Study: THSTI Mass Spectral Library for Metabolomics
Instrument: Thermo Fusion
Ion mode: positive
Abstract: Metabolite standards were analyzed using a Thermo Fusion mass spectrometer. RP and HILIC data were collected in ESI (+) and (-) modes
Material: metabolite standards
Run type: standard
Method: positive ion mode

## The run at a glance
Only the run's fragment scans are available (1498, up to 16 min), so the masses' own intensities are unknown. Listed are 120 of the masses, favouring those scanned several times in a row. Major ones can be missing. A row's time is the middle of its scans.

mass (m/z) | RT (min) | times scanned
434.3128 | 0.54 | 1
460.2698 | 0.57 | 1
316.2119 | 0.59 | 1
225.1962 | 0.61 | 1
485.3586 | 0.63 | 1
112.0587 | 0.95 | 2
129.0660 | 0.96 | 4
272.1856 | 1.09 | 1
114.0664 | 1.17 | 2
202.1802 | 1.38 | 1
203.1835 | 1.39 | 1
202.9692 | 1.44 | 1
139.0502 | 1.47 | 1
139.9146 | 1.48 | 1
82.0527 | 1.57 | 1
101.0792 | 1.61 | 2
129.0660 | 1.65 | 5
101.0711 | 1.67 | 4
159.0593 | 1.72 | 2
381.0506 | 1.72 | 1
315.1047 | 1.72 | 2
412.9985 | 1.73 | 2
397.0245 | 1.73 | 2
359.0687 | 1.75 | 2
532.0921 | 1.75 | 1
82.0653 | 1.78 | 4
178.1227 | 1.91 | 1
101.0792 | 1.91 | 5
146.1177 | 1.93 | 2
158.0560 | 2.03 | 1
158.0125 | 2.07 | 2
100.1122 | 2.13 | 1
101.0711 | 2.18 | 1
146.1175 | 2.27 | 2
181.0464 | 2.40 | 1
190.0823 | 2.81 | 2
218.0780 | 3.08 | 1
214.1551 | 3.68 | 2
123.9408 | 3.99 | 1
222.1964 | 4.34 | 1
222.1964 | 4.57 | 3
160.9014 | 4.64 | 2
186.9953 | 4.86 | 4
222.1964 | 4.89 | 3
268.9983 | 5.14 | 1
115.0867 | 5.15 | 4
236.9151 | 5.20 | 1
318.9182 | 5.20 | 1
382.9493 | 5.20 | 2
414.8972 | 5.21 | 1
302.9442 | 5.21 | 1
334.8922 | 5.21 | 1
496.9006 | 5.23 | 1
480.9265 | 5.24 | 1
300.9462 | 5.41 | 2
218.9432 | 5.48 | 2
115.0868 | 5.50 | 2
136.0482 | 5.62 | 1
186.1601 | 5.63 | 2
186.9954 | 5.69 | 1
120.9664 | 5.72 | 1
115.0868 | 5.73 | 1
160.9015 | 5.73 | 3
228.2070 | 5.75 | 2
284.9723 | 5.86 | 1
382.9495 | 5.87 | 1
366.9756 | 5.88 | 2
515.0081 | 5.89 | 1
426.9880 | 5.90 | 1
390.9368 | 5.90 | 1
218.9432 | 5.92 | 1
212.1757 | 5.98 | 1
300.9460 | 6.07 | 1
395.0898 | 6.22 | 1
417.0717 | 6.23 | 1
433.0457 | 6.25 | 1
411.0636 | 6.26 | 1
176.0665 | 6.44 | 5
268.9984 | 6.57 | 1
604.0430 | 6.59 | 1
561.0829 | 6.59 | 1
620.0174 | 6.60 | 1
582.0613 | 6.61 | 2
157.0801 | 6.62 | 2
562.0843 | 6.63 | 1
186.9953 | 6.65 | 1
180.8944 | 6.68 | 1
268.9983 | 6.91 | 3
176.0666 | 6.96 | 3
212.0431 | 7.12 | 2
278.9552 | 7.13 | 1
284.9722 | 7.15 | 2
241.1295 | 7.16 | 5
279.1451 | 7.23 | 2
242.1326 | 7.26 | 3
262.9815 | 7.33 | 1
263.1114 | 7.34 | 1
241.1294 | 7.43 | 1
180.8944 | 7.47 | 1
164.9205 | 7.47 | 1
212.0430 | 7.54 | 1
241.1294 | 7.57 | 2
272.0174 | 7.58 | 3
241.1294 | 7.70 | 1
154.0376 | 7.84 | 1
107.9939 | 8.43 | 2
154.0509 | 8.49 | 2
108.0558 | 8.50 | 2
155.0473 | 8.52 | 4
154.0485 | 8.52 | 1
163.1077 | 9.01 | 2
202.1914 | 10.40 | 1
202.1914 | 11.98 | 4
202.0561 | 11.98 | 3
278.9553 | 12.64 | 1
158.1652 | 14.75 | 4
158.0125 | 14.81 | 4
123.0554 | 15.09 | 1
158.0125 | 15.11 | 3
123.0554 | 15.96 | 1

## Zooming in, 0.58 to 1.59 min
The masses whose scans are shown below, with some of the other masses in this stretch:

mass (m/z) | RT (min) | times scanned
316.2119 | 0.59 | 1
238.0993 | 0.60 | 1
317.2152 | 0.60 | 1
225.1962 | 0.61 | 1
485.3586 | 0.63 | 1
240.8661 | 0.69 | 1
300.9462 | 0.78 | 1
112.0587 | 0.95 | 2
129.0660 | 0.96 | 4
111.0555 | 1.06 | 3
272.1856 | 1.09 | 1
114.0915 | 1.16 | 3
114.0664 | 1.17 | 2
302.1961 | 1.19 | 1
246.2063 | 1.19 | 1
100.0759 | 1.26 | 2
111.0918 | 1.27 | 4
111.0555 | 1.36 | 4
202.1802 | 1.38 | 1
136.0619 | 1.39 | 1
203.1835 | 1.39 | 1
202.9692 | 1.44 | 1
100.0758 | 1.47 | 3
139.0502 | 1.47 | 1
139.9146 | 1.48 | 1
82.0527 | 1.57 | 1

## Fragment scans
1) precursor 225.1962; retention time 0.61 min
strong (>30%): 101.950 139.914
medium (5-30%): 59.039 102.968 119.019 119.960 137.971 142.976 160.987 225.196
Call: Composition C13H25N2O+; not identified further. A better scan would help confirm this. Some main peaks are unassigned, so the spectrum may be mixed.

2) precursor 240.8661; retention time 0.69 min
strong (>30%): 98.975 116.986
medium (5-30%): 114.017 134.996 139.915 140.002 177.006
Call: Likely inorganic or metal-containing ion.

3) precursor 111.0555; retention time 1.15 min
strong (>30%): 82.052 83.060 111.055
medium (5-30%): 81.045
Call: C5H7N2O+; most likely C5H6N2O as [M+H]+. No structure assigned. Class: Azoles.
Structure candidates for C5H6N2O [M+H]+, most likely first:
- Imidazole-4-acetaldehyde, O=CCc1c[nH]cn1: 0.54
- something else: 0.46
Peaks:
- 111.055 = precursor
- 83.060 = C4H7N2+ (CO lost)
- 81.045 = C4H5N2+ (CH2O lost)

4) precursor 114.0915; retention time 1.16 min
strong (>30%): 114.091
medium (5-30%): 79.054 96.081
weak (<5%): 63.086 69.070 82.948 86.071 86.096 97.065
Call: Composition C6H12NO+; not identified further.
Peaks:
- 114.091 = precursor
- 97.065 = C6H9O+ (NH3 lost)
- 96.081 = C6H10N+ (H2O lost)
- 86.096 = C5H12N+ (CO lost)
- 79.054 = C6H7+ (H2O + NH3 lost)
- 69.070 = C5H9+ (CH3NO lost)

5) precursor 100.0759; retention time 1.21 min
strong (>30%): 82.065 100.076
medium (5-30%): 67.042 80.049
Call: Composition C5H10NO+; not identified further.
Structure candidates for C5H9NO [M+H]+, most likely first:
- 2,3,4,5-tetrahydropyridin-3-ol, OC1CCC=NC1: 0.14
- 2-(prop-2-ynylamino)ethanol, C#CCNCCO: 0.05
- 3,4-dihydro-2H-pyrrol-2-ylmethanol, OCC1CCC=N1: 0.03
- something else: 0.78
Peaks:
- 100.076 = precursor
- 82.065 = C5H8N+ (H2O lost)

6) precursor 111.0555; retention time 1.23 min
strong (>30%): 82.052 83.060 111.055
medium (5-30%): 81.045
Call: C5H7N2O+; most likely C5H6N2O as [M+H]+. No structure assigned. Class: Azoles.
Structure candidates for C5H6N2O [M+H]+, most likely first:
- Imidazole-4-acetaldehyde, O=CCc1c[nH]cn1: 0.54
- something else: 0.46
Peaks:
- 111.055 = precursor
- 83.060 = C4H7N2+ (CO lost)
- 81.045 = C4H5N2+ (CH2O lost)

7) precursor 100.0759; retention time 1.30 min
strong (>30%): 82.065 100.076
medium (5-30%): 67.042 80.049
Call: Composition C5H10NO+; not identified further.
Structure candidates for C5H9NO [M+H]+, most likely first:
- 2,3,4,5-tetrahydropyridin-3-ol, OC1CCC=NC1: 0.14
- 2-(prop-2-ynylamino)ethanol, C#CCNCCO: 0.05
- 3,4-dihydro-2H-pyrrol-2-ylmethanol, OCC1CCC=N1: 0.03
- something else: 0.78
Peaks:
- 100.076 = precursor
- 82.065 = C5H8N+ (H2O lost)

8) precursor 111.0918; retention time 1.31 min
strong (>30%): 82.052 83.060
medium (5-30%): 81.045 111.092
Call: Composition C6H11N2+; not identified further.
Peaks:
- 111.092 = precursor
- 83.060 = C4H7N2+ (C2H4 lost)
- 81.045 = C4H5N2+ (C2H6 lost)

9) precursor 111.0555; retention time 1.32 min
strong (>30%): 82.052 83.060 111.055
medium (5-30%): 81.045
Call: C5H7N2O+; most likely C5H6N2O as [M+H]+. No structure assigned. Class: Azoles.
Structure candidates for C5H6N2O [M+H]+, most likely first:
- Imidazole-4-acetaldehyde, O=CCc1c[nH]cn1: 0.54
- something else: 0.46
Peaks:
- 111.055 = precursor
- 83.060 = C4H7N2+ (CO lost)
- 81.045 = C4H5N2+ (CH2O lost)

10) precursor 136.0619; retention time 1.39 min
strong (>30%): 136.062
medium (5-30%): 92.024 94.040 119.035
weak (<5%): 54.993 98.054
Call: Composition C5H6N5+; not identified further. Class: Imidazopyrimidines.
Peaks:
- 136.062 = precursor
- 119.035 = C5H3N4+ (NH3 lost)
- 94.040 = C4H4N3+ (CH2N2 lost)
- 92.024 = C4H2N3+ (CH4N2 lost)

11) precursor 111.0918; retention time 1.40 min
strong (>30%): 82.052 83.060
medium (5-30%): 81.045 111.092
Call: Composition C6H11N2+; not identified further.
Peaks:
- 111.092 = precursor
- 83.060 = C4H7N2+ (C2H4 lost)
- 81.045 = C4H5N2+ (C2H6 lost)

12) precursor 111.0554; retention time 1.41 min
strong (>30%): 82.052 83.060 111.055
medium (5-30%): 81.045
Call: C5H7N2O+; most likely C5H6N2O as [M+H]+. No structure assigned. Class: Azoles.
Structure candidates for C5H6N2O [M+H]+, most likely first:
- Imidazole-4-acetaldehyde, O=CCc1c[nH]cn1: 0.54
- something else: 0.46
Peaks:
- 111.055 = precursor
- 83.060 = C4H7N2+ (CO lost)
- 81.045 = C4H5N2+ (CH2O lost)

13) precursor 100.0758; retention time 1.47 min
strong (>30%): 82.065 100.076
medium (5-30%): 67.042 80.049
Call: Composition C5H10NO+; not identified further.
Structure candidates for C5H9NO [M+H]+, most likely first:
- 2,3,4,5-tetrahydropyridin-3-ol, OC1CCC=NC1: 0.14
- 2-(prop-2-ynylamino)ethanol, C#CCNCCO: 0.05
- 3,4-dihydro-2H-pyrrol-2-ylmethanol, OCC1CCC=N1: 0.03
- something else: 0.78
Peaks:
- 100.076 = precursor
- 82.065 = C5H8N+ (H2O lost)

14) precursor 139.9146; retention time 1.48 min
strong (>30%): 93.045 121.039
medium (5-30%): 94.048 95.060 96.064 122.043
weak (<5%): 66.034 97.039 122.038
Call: No confident match or formula.

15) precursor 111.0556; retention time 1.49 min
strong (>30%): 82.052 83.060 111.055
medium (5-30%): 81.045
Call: C5H7N2O+; most likely C5H6N2O as [M+H]+. No structure assigned. Class: Azoles.
Structure candidates for C5H6N2O [M+H]+, most likely first:
- Imidazole-4-acetaldehyde, O=CCc1c[nH]cn1: 0.54
- something else: 0.46
Peaks:
- 111.055 = precursor
- 83.060 = C4H7N2+ (CO lost)
- 81.045 = C4H5N2+ (CH2O lost)

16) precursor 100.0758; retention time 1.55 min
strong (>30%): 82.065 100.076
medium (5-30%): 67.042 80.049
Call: Composition C5H10NO+; not identified further.
Structure candidates for C5H9NO [M+H]+, most likely first:
- 2,3,4,5-tetrahydropyridin-3-ol, OC1CCC=NC1: 0.14
- 2-(prop-2-ynylamino)ethanol, C#CCNCCO: 0.05
- 3,4-dihydro-2H-pyrrol-2-ylmethanol, OCC1CCC=N1: 0.03
- something else: 0.78
Peaks:
- 100.076 = precursor
- 82.065 = C5H8N+ (H2O lost)

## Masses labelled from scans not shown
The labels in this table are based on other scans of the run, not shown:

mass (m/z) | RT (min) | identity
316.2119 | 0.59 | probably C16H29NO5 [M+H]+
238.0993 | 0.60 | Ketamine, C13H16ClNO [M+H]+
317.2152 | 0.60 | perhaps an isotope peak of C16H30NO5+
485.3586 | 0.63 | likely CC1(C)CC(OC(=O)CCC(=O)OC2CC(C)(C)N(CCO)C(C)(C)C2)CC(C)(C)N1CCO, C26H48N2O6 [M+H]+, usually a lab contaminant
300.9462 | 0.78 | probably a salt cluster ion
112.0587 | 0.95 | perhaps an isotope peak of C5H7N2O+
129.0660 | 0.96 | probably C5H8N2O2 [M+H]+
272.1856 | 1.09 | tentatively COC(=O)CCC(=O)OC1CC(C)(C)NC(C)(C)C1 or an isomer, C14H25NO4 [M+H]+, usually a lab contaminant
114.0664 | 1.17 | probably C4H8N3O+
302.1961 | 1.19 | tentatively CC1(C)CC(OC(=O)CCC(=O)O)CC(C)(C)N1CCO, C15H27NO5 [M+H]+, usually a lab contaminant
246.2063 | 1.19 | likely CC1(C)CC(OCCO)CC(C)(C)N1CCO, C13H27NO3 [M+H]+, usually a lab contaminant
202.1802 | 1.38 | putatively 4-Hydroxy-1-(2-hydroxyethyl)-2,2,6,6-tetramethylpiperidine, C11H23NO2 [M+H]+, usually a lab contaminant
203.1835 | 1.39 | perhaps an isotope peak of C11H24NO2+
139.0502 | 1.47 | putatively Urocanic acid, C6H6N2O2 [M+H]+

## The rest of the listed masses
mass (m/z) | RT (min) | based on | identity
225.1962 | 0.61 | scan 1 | probably C13H25N2O+ (the spectrum may be mixed)
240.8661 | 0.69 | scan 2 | probably an inorganic or metal-containing ion
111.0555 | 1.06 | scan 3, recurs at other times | probably C5H6N2O [M+H]+ (perhaps background, or a peak's tail)
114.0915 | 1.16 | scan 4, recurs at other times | C6H12NO+ (perhaps background, or a peak's tail)
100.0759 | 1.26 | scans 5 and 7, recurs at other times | C5H10NO+ (perhaps background, or a peak's tail)
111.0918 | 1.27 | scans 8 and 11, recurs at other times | C6H11N2+ (perhaps background, or a peak's tail)
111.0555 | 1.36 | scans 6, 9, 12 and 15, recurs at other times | probably C5H6N2O [M+H]+ (perhaps background, or a peak's tail)
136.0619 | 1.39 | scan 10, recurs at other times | C5H6N5+ (perhaps background, or a peak's tail)
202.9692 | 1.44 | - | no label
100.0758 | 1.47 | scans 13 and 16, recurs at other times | C5H10NO+ (perhaps background, or a peak's tail)
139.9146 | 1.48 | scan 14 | no label
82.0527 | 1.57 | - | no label